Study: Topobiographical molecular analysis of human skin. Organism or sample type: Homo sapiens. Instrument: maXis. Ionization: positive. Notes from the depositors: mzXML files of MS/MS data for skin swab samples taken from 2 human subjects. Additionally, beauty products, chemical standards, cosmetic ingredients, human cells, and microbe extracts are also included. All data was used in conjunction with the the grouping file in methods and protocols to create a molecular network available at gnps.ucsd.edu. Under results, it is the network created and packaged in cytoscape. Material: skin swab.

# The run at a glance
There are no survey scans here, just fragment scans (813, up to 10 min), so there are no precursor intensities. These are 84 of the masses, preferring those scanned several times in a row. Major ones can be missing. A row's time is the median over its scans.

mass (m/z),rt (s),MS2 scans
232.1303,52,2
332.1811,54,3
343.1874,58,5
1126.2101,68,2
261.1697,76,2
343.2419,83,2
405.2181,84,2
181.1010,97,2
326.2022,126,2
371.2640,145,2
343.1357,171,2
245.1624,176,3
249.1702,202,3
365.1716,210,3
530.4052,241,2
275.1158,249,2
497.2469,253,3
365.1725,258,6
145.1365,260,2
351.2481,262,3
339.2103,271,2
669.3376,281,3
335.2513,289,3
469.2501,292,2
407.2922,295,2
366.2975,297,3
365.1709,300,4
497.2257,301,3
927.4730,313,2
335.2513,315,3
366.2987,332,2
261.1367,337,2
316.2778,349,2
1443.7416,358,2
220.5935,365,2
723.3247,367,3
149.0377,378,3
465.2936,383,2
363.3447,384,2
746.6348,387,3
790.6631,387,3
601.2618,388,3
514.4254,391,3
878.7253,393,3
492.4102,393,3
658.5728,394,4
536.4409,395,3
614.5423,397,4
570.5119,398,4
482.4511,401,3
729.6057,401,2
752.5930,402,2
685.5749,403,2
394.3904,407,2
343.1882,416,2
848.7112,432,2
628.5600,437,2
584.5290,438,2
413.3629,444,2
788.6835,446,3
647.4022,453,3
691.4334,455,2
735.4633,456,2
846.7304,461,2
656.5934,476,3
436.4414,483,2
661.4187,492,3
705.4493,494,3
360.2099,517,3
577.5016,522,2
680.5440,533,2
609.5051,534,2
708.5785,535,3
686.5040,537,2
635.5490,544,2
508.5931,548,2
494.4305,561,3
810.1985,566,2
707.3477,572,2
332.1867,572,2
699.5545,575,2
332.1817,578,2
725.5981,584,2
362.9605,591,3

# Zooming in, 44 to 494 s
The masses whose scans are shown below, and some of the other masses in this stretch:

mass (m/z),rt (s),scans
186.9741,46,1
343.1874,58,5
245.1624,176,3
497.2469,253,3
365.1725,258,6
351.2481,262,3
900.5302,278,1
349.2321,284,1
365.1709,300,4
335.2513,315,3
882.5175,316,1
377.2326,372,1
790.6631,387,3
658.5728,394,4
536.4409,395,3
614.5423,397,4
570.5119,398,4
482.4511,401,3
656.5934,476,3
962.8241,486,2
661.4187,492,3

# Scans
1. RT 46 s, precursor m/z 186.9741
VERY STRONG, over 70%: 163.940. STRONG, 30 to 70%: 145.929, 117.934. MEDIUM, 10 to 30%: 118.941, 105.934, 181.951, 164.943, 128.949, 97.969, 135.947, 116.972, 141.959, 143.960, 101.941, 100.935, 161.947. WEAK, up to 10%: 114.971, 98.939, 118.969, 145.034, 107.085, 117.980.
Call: Likely inorganic or metal-containing ion.

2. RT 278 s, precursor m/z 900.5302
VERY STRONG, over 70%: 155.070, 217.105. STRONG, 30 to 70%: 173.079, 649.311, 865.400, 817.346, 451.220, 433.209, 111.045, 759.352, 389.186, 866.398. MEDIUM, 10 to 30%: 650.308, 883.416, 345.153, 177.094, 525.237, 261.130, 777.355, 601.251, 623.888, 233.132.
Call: Tentative composition C46H78NO16+.

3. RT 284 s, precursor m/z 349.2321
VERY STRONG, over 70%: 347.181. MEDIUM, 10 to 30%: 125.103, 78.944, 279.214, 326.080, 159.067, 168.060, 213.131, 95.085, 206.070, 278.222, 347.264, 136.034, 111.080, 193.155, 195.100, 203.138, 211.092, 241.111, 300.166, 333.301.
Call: Tentative composition C19H34NaO4+. This ion alone may not settle the call.

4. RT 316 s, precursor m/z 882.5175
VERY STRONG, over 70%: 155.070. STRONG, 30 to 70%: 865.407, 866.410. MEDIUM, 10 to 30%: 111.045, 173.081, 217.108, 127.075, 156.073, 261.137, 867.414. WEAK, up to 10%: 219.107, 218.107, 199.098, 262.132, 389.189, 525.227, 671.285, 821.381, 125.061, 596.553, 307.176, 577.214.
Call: Tentative composition C46H76NO15+.

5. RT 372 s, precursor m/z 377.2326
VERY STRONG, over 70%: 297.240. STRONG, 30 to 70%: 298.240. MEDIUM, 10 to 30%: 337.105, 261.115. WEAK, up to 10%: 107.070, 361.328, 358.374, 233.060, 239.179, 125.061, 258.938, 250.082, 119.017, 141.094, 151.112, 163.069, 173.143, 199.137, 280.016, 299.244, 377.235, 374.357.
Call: Tentative composition C20H34NaO5+. This ion alone may not settle the call.

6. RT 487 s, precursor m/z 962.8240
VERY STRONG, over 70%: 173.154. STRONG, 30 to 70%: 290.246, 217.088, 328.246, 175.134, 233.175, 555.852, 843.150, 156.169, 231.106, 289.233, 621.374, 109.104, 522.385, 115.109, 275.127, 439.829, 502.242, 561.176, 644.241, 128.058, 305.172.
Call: Tentative composition C62H108NO6+. This scan alone may not settle the call.

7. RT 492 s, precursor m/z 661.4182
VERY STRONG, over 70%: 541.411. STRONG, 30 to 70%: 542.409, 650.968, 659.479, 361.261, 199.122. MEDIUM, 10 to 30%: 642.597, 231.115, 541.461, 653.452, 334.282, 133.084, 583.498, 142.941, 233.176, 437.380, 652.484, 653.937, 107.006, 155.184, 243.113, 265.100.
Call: Tentative composition C31H65O12S+. This ion alone may not settle the call.

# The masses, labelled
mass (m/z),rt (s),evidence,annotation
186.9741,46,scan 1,probably an inorganic or metal-containing ion
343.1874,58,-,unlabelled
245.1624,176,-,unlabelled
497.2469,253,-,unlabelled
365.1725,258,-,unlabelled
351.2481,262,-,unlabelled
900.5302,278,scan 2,tentatively C46H78NO16+
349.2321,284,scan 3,tentatively C19H34NaO4+
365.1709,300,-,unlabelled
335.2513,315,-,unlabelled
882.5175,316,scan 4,tentatively C46H76NO15+
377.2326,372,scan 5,tentatively C20H34NaO5+
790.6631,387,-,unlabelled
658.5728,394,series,"probably a PEG-type polymer or detergent, one of a series with steps of C2H4O"
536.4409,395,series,"probably a PEG-type polymer or detergent, one of a series with steps of C2H4O"
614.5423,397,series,"probably a PEG-type polymer or detergent, one of a series with steps of C2H4O"
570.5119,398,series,"probably a PEG-type polymer or detergent, one of a series with steps of C2H4O"
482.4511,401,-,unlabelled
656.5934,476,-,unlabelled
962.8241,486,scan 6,tentatively C62H108NO6+
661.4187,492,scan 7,tentatively C31H65O12S+